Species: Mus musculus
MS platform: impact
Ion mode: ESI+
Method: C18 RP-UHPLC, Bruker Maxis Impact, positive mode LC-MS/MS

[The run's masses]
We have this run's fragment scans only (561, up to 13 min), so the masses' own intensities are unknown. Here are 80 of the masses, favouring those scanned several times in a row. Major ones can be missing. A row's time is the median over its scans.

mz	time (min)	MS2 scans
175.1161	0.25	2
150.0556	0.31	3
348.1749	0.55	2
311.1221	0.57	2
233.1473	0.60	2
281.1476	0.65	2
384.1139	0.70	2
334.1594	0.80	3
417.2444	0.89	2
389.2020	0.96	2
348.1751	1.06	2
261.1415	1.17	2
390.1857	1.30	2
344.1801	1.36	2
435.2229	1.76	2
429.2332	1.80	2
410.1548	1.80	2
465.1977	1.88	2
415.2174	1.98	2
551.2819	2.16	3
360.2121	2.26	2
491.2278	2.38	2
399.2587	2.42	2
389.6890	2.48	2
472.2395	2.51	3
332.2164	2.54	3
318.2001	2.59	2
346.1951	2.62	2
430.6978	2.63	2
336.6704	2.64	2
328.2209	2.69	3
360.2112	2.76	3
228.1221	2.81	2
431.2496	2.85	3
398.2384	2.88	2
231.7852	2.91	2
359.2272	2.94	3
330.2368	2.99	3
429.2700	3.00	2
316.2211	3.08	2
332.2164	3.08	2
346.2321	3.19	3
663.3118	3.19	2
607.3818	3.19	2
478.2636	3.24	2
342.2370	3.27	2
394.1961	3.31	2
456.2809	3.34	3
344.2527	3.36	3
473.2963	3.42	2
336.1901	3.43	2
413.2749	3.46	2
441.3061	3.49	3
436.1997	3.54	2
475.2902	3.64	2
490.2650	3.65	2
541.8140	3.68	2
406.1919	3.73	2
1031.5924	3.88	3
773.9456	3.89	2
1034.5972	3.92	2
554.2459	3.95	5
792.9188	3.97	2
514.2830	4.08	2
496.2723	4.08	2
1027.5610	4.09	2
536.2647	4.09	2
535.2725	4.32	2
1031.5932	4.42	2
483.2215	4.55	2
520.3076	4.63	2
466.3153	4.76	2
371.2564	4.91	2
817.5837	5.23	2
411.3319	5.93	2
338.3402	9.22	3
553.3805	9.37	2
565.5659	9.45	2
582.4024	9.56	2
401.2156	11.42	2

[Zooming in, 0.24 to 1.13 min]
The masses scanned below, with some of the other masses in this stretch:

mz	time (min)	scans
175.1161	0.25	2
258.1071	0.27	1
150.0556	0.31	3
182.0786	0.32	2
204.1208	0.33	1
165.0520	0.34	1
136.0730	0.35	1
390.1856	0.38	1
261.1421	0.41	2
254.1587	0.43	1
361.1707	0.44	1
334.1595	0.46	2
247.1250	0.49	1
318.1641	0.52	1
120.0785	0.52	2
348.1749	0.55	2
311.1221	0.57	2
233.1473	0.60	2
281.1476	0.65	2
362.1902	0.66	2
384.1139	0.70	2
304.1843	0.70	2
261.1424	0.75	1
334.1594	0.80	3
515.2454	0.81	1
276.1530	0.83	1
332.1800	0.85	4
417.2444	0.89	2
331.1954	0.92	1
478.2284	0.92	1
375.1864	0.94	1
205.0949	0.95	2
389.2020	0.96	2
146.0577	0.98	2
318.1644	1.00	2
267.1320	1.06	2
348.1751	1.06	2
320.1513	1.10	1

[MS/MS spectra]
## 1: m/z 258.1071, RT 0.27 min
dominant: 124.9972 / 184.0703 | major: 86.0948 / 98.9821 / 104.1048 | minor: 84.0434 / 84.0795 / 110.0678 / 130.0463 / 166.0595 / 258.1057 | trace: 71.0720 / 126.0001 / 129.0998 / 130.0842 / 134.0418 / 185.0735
Composition C8H21NO6P+; not identified further. Likely class: Glycerophospholipids.
Annotated peaks:
258.1057: C8H21NO6P+ precursor
184.0703: C5H15NO4P+ (loss of C3H6O2)
166.0595: C5H13NO3P+ (loss of C3H8O3)
124.9972: C2H6O4P+
104.1048: C5H14NO+
98.9821: H4O4P+
86.0948: C5H12N+
84.0795: C5H10N+
84.0434: C4H6NO+

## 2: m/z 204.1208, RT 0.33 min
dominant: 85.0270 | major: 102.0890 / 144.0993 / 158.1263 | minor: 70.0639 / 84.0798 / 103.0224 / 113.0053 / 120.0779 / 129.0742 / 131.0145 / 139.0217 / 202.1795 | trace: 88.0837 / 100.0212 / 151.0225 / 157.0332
Composition C9H18NO4+; not identified further.
Annotated peaks:
144.0993: C7H14NO2+ (loss of C2H4O2)
102.0890: C5H12NO+
85.0270: C4H5O2+
84.0798: C5H10N+
70.0639: C4H8N+

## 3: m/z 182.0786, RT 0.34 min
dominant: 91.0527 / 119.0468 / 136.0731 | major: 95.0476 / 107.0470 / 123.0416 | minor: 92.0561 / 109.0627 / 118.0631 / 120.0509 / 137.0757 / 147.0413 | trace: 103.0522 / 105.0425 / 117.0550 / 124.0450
Tyrosine, NC(Cc1ccc(O)cc1)C(=O)O; C9H11NO3, [M+H]+. No standard was run. Likely class: Carboxylic acids and derivatives.
Annotated peaks:
147.0413: C9H7O2+ (loss of H2O + NH3)
136.0731: C8H10NO+ tyrosine immonium
123.0416: C7H7O2+ (loss of C2H5NO)
119.0468: C8H7O+ (loss of CH5NO2)
118.0631: C8H8N+ (loss of CH2O2 + H2O)
109.0627: C7H9O+ from *Cc1ccc(O)cc1
107.0470: C7H7O+ hydroxybenzyl
95.0476: C6H7O+ from *c1ccc(O)cc1
91.0527: C7H7+ benzyl/tropylium
Structure candidates for C9H11NO3 [M+H]+, most likely first:
Tyrosine, NC(Cc1ccc(O)cc1)C(=O)O 91%
none of these 9%

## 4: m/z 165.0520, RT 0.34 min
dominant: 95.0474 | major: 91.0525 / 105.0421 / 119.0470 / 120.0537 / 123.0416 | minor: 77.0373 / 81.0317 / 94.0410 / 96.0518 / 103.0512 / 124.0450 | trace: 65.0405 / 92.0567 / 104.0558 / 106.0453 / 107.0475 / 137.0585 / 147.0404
Neutral losses: C2H2O to 123.0416. Fragments with one fitting formula: 77.0373 C6H5+. Formula: undetermined. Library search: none.

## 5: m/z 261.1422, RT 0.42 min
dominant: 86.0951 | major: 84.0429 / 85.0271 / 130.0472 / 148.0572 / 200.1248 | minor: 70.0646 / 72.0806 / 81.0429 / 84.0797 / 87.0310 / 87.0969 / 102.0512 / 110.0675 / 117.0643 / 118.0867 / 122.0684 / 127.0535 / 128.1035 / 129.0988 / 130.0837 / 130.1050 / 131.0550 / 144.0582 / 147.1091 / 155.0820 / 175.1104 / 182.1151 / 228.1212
C11H21N2O5+; most likely C11H20N2O5 as [M+H]+. No structure assigned. Likely class: Carboxylic acids and derivatives.
Annotated peaks:
200.1248: C10H18NO3+ (loss of CH3NO2)
182.1151: C10H16NO2+ (loss of CH5NO3)
130.0837: C6H12NO2+
130.0472: C5H8NO3+
127.0535: C10H7+
117.0643: C4H9N2O2+
86.0951: C5H12N+
85.0271: C4H5O2+
84.0797: C5H10N+
84.0429: C4H6NO+
81.0429: C4H5N2+
72.0806: C4H10N+
70.0646: C4H8N+

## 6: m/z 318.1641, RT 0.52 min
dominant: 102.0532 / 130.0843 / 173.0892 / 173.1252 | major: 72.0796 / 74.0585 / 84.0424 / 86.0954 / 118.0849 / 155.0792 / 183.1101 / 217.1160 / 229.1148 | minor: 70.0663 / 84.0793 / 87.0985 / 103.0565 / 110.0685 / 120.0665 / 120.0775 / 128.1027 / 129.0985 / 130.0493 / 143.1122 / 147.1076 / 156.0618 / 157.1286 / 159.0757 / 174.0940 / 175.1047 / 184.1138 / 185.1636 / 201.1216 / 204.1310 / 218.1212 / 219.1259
C13H24N3O6+; most likely C13H23N3O6 as [M+H]+. No structure assigned.
Annotated peaks:
229.1148: C10H17N2O4+ (loss of C3H7NO2)
217.1160: C9H17N2O4+
204.1310: C8H18N3O3+
201.1216: C9H17N2O3+
185.1636: C10H21N2O+
183.1101: C9H15N2O2+
175.1047: C7H15N2O3+
173.1252: C8H17N2O2+
173.0892: C7H13N2O3+
159.0757: C6H11N2O3+
155.0792: C7H11N2O2+
130.0843: C6H12NO2+
130.0493: C5H8NO3+
118.0849: C5H12NO2+
102.0532: C4H8NO2+
86.0954: C5H12N+
84.0793: C5H10N+
84.0424: C4H6NO+
74.0585: C3H8NO+
72.0796: C4H10N+
Structure candidates for C13H23N3O6 [M+H]+, most likely first:
Glu-Ala-Val, CC(NC(=O)C(N)CCC(=O)O)C(=O)NC(C(=O)O)C(C)C 12%
Ala-Glu-Val, CC(N)C(=O)NC(CCC(=O)O)C(=O)NC(C(=O)O)C(C)C 3%
none of these 85%

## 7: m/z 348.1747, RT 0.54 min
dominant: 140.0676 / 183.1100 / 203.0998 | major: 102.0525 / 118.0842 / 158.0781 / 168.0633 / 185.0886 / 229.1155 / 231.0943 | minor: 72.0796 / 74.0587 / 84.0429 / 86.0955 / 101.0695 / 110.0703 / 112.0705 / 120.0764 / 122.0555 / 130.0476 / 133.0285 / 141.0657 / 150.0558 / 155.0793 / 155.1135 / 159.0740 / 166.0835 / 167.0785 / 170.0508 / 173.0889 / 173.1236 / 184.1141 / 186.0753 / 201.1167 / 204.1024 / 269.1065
C14H26N3O7+; most likely C14H25N3O7 as [M+H]+. No structure assigned.
Annotated peaks:
231.0943: C9H15N2O5+
229.1155: C10H17N2O4+
203.0998: C8H15N2O4+
186.0753: C8H12NO4+
185.0886: C8H13N2O3+
183.1100: C9H15N2O2+
173.0889: C7H13N2O3+
168.0633: C8H10NO3+
167.0785: C8H11N2O2+
166.0835: C9H12NO2+
159.0740: C6H11N2O3+
158.0781: C7H12NO3+
155.0793: C7H11N2O2+
130.0476: C5H8NO3+
118.0842: C5H12NO2+
110.0703: C5H8N3+
102.0525: C4H8NO2+
101.0695: C4H9N2O+
86.0955: C5H12N+
84.0429: C4H6NO+
74.0587: C3H8NO+
72.0796: C4H10N+
Structure candidates for C14H25N3O7 [M+H]+, most likely first:
Thr-Glu-Val, CC(C)C(NC(=O)C(CCC(=O)O)NC(=O)C(N)C(C)O)C(=O)O 46%
Val-Glu-Thr, CC(C)C(N)C(=O)NC(CCC(=O)O)C(=O)NC(C(=O)O)C(C)O 4%
none of these 50%

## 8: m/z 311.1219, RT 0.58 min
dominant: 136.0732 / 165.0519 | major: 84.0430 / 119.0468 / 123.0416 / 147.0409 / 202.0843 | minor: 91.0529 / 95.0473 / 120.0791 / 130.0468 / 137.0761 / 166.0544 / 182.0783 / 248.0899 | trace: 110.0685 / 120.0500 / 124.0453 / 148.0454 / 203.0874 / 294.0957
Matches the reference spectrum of Glutamyltyrosine. Formula C14H18N2O6, ion [M+H]+, structure c1cc(CC(NC(=O)CCC(N)C(=O)O)C(=O)O)ccc1O. Compound class: Carboxylic acids and derivatives.
Annotated peaks:
294.0957: C14H16NO6+ (loss of NH3)
248.0899: C13H14NO4+ (loss of CH5NO2)
202.0843: C12H12NO2+
182.0783: C9H12NO3+ from *NC(Cc1ccc(O)cc1)C(=O)O
165.0519: C9H9O3+ from *C(Cc1ccc(O)cc1)C(=O)O
136.0732: C8H10NO+ tyrosine immonium
123.0416: C7H7O2+
119.0468: C8H7O+
95.0473: C6H7O+ from *c1ccc(O)cc1
91.0529: C7H7+ benzyl/tropylium
84.0430: C4H6NO+

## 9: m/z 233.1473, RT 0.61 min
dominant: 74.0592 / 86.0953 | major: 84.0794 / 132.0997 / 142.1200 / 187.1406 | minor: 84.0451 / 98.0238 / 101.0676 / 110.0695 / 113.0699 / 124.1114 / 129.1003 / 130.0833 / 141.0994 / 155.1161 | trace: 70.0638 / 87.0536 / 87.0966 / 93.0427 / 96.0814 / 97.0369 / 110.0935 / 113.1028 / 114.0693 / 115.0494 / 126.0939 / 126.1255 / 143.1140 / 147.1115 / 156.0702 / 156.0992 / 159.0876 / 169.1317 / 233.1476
C10H21N2O4+; most likely C10H20N2O4 as [M+H]+. No structure assigned. Likely class: Carboxylic acids and derivatives.
Annotated peaks:
233.1476: C10H21N2O4+ precursor
187.1406: C9H19N2O2+ (loss of CH2O2)
155.1161: C8H15N2O+ (loss of C2H6O3)
142.1200: C8H16NO+ (loss of C2H5NO3)
141.0994: C7H13N2O+ (loss of C3H8O3)
132.0997: C6H14NO2+
129.1003: C6H13N2O+
124.1114: C8H14N+
113.0699: C5H9N2O+
98.0238: C4H4NO2+
86.0953: C5H12N+
84.0794: C5H10N+
74.0592: C3H8NO+
Structure candidates for C10H20N2O4 [M+H]+, most likely first:
Thr-Ile, CCC(C)C(NC(=O)C(N)C(C)O)C(=O)O 18%
Threonylleucine, CC(C)CC(NC(=O)C(N)C(C)O)C(=O)O 6%
none of these 76%

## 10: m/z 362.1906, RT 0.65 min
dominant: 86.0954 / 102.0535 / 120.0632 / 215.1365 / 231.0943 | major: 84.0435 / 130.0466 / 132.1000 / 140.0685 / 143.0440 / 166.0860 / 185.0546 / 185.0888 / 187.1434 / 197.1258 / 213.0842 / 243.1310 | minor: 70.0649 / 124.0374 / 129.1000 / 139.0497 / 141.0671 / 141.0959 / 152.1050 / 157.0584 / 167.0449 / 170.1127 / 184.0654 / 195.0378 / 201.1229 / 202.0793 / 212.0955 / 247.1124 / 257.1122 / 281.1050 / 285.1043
C15H28N3O7+; most likely C15H27N3O7 as [M+H]+. No structure assigned. Likely class: Polypeptides.
Annotated peaks:
285.1043: C12H17N2O6+
243.1310: C11H19N2O4+
231.0943: C9H15N2O5+
215.1365: C10H19N2O3+
213.0842: C9H13N2O4+
202.0793: C7H12N3O4+
197.1258: C10H17N2O2+
195.0378: C8H7N2O4+
187.1434: C9H19N2O2+
185.0888: C8H13N2O3+
185.0546: C7H9N2O4+
157.0584: C6H9N2O3+
152.1050: C9H14NO+
143.0440: C5H7N2O3+
141.0671: C11H9+
140.0685: C7H10NO2+
139.0497: C6H7N2O2+
132.1000: C6H14NO2+
129.1000: C6H13N2O+
124.0374: C6H6NO2+
120.0632: C4H10NO3+
102.0535: C4H8NO2+
86.0954: C5H12N+
84.0435: C4H6NO+
70.0649: C4H8N+

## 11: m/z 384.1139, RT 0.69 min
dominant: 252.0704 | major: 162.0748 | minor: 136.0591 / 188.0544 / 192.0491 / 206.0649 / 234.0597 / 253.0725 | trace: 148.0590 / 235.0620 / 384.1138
Level 2: S-N6-succinyladenosine | C14H17N5O8 | [M+H]+ | O=C(O)CC(Nc1ncnc2c1ncn2C1OC(CO)C(O)C1O)C(=O)O. Compound class: Nucleosides, nucleotides, and analogues > Purine nucleosides.
Annotated peaks:
384.1138: C14H18N5O8+ precursor
252.0704: C9H10N5O4+ from *n1cnc2c(NC(CC(=O)O)C(=O)O)ncnc21

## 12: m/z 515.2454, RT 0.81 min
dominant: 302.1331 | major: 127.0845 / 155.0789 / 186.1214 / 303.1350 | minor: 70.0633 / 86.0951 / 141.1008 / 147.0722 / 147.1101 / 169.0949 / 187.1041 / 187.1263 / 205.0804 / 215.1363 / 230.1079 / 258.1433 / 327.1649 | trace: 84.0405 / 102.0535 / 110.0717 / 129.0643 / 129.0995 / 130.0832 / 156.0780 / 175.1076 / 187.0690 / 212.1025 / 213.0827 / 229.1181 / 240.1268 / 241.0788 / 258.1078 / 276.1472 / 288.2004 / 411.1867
C21H35N6O9+; most likely C21H34N6O9 as [M+H]+. No structure assigned. Likely class: Carboxylic acids and derivatives.
Annotated peaks:
215.1363: C10H19N2O3+
186.1214: C8H16N3O2+
169.0949: C8H13N2O2+
155.0789: C7H11N2O2+
147.1101: C6H15N2O2+
141.1008: C7H13N2O+
127.0845: C6H11N2O+
86.0951: C5H12N+
70.0633: C4H8N+
Structure candidates for C21H34N6O9 [M+H]+, most likely first:
CC(C)C(NC(=O)C(N)CC(N)=O)C(=O)N1CCCC1C(=O)NCC(=O)NC(CCC(=O)O)C(=O)O (in silico) 21%
none of these 79%

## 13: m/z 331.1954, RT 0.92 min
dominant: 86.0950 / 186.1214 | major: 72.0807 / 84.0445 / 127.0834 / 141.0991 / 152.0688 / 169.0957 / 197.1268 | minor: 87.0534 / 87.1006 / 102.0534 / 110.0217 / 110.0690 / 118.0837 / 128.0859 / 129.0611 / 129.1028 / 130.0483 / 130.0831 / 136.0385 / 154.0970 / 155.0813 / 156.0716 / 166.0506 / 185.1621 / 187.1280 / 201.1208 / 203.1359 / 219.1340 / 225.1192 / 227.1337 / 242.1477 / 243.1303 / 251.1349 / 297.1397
Tentatively Asn-Val-Val, CC(C)C(NC(=O)C(NC(=O)C(N)CC(N)=O)C(C)C)C(=O)O or a related isomer (C14H26N4O5, [M+H]+).
Annotated peaks:
251.1349: C13H19N2O3+
243.1303: C11H19N2O4+ (loss of C3H8N2O)
242.1477: C11H20N3O3+ (loss of C3H7NO2)
227.1337: C6H19N4O5+
225.1192: C11H17N2O3+
203.1359: C9H19N2O3+
201.1208: C9H17N2O3+
197.1268: C10H17N2O2+
186.1214: C8H16N3O2+
185.1621: C10H21N2O+
169.0957: C8H13N2O2+
152.0688: C8H10NO2+
136.0385: C7H6NO2+
130.0483: C5H8NO3+
110.0690: C5H8N3+
110.0217: C5H4NO2+
102.0534: C4H8NO2+
87.0534: C3H7N2O+
86.0950: C5H12N+
84.0445: C4H6NO+
72.0807: C4H10N+

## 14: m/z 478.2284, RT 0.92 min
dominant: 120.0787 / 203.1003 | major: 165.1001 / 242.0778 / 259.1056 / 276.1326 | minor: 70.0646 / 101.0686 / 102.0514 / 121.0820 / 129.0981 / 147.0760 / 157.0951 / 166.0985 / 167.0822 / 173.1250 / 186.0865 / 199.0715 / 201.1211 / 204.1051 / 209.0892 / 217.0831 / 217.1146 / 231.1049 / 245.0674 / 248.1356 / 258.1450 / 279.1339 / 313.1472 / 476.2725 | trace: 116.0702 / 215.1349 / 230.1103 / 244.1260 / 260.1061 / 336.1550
C22H32N5O7+; most likely C22H31N5O7 as [M+H]+. No structure assigned.
Annotated peaks:
313.1472: C13H21N4O5+
279.1339: C19H19O2+
259.1056: C14H15N2O3+
258.1450: C16H20NO2+
248.1356: C13H18N3O2+
245.0674: C16H9N2O+
242.0778: C14H12NO3+
231.1049: C8H15N4O4+
217.0831: C13H13O3+
209.0892: C10H13N2O3+
203.1003: C8H15N2O4+
201.1211: C9H17N2O3+
165.1001: C9H13N2O+
157.0951: C7H13N2O2+
120.0787: C8H10N+
70.0646: C4H8N+
Structure candidates for C22H31N5O7 [M+H]+, most likely first:
NC(=O)CCC(NC(=O)C(N)Cc1ccccc1)C(=O)N1CCCC1C(=O)NC(CO)C(=O)O (in silico) 22%
none of these 78%

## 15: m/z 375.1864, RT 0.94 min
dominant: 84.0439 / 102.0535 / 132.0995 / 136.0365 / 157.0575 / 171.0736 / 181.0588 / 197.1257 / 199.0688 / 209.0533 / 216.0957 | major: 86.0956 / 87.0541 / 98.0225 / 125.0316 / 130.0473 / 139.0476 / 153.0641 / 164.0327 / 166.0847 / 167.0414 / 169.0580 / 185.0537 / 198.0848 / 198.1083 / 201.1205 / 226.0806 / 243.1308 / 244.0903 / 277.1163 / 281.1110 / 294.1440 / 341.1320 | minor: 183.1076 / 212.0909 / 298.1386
C15H27N4O7+; most likely C15H26N4O7 as [M+H]+. No structure assigned.
Annotated peaks:
281.1110: C13H17N2O5+
277.1163: C14H17N2O4+
244.0903: C9H14N3O5+
243.1308: C11H19N2O4+
226.0806: C9H12N3O4+
216.0957: C8H14N3O4+
212.0909: C10H14NO4+
201.1205: C9H17N2O3+
199.0688: C8H11N2O4+
198.0848: C8H12N3O3+
197.1257: C10H17N2O2+
185.0537: C7H9N2O4+
183.1076: C4H15N4O4+
181.0588: C8H9N2O3+
171.0736: C7H11N2O3+
169.0580: C7H9N2O3+
166.0847: C9H12NO2+
164.0327: C8H6NO3+
153.0641: C7H9N2O2+
139.0476: C6H7N2O2+
132.0995: C6H14NO2+
102.0535: C4H8NO2+
98.0225: C4H4NO2+
87.0541: C3H7N2O+
86.0956: C5H12N+
84.0439: C4H6NO+
Structure candidates for C15H26N4O7 [M+H]+, most likely first:
Asn-Glu-Leu, CC(C)CC(NC(=O)C(CCC(=O)O)NC(=O)C(N)CC(N)=O)C(=O)O 13%
Asn-Glu-Ile, CCC(C)C(NC(=O)C(CCC(=O)O)NC(=O)C(N)CC(N)=O)C(=O)O 9%
none of these 78%

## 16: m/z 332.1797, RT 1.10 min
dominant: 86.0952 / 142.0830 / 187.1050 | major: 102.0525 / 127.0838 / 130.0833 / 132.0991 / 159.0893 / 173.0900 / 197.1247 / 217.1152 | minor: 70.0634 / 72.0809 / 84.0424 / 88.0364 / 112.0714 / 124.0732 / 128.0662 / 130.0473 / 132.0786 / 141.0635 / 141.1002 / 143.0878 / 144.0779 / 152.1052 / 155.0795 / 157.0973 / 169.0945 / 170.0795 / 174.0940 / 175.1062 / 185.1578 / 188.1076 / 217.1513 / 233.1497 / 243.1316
C14H26N3O6+; most likely C14H25N3O6 as [M+H]+. No structure assigned.
Annotated peaks:
243.1316: C11H19N2O4+ (loss of C3H7NO2)
217.1513: C10H21N2O3+
217.1152: C9H17N2O4+
197.1247: C10H17N2O2+
187.1050: C8H15N2O3+
175.1062: C7H15N2O3+
173.0900: C7H13N2O3+
170.0795: C8H12NO3+
169.0945: C8H13N2O2+
159.0893: C10H11N2+
155.0795: C7H11N2O2+
152.1052: C9H14NO+
144.0779: C10H10N+
141.1002: C7H13N2O+
141.0635: C6H9N2O2+
132.0991: C6H14NO2+
132.0786: C9H10N+
130.0473: C5H8NO3+
124.0732: C7H10NO+
102.0525: C4H8NO2+
86.0952: C5H12N+
84.0424: C4H6NO+
72.0809: C4H10N+
70.0634: C4H8N+
Structure candidates for C14H25N3O6 [M+H]+, most likely first:
Glu-Ala-Ile, CCC(C)C(NC(=O)C(C)NC(=O)C(N)CCC(=O)O)C(=O)O 8%
Glu-Ala-Leu, CC(C)CC(NC(=O)C(C)NC(=O)C(N)CCC(=O)O)C(=O)O 3%
none of these 89%

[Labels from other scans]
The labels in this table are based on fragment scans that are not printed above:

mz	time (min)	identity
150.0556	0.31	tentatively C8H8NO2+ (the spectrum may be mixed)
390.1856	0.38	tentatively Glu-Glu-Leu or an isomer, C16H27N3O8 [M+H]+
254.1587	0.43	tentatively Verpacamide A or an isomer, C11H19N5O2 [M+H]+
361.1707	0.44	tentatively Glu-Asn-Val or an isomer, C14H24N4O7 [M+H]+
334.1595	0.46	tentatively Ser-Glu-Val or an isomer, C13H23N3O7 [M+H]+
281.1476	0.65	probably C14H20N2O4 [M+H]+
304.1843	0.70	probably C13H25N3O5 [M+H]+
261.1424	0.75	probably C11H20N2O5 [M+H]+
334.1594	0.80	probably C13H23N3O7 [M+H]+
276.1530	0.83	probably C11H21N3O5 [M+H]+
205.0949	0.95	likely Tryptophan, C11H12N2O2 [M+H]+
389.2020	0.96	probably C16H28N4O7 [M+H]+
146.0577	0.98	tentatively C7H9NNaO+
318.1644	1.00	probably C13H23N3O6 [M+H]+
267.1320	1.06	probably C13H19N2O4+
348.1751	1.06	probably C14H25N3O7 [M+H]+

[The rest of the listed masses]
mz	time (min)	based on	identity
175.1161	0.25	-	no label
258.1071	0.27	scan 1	C8H21NO6P+
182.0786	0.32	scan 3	Tyrosine, C9H11NO3 [M+H]+
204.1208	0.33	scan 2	C9H18NO4+
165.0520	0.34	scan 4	no label
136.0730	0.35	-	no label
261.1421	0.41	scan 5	probably C11H20N2O5 [M+H]+
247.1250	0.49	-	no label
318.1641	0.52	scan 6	probably C13H23N3O6 [M+H]+
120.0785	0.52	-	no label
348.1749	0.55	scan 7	probably C14H25N3O7 [M+H]+
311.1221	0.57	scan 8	putatively Glutamyltyrosine, C14H18N2O6 [M+H]+
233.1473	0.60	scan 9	probably C10H20N2O4 [M+H]+
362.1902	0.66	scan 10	probably C15H27N3O7 [M+H]+
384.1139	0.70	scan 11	putatively S-N6-succinyladenosine, C14H17N5O8 [M+H]+
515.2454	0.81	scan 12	probably C21H34N6O9 [M+H]+
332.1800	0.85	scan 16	probably C14H25N3O6 [M+H]+
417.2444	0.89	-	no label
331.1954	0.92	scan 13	tentatively Asn-Val-Val or an isomer, C14H26N4O5 [M+H]+
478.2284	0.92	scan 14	probably C22H31N5O7 [M+H]+
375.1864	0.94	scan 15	probably C15H26N4O7 [M+H]+
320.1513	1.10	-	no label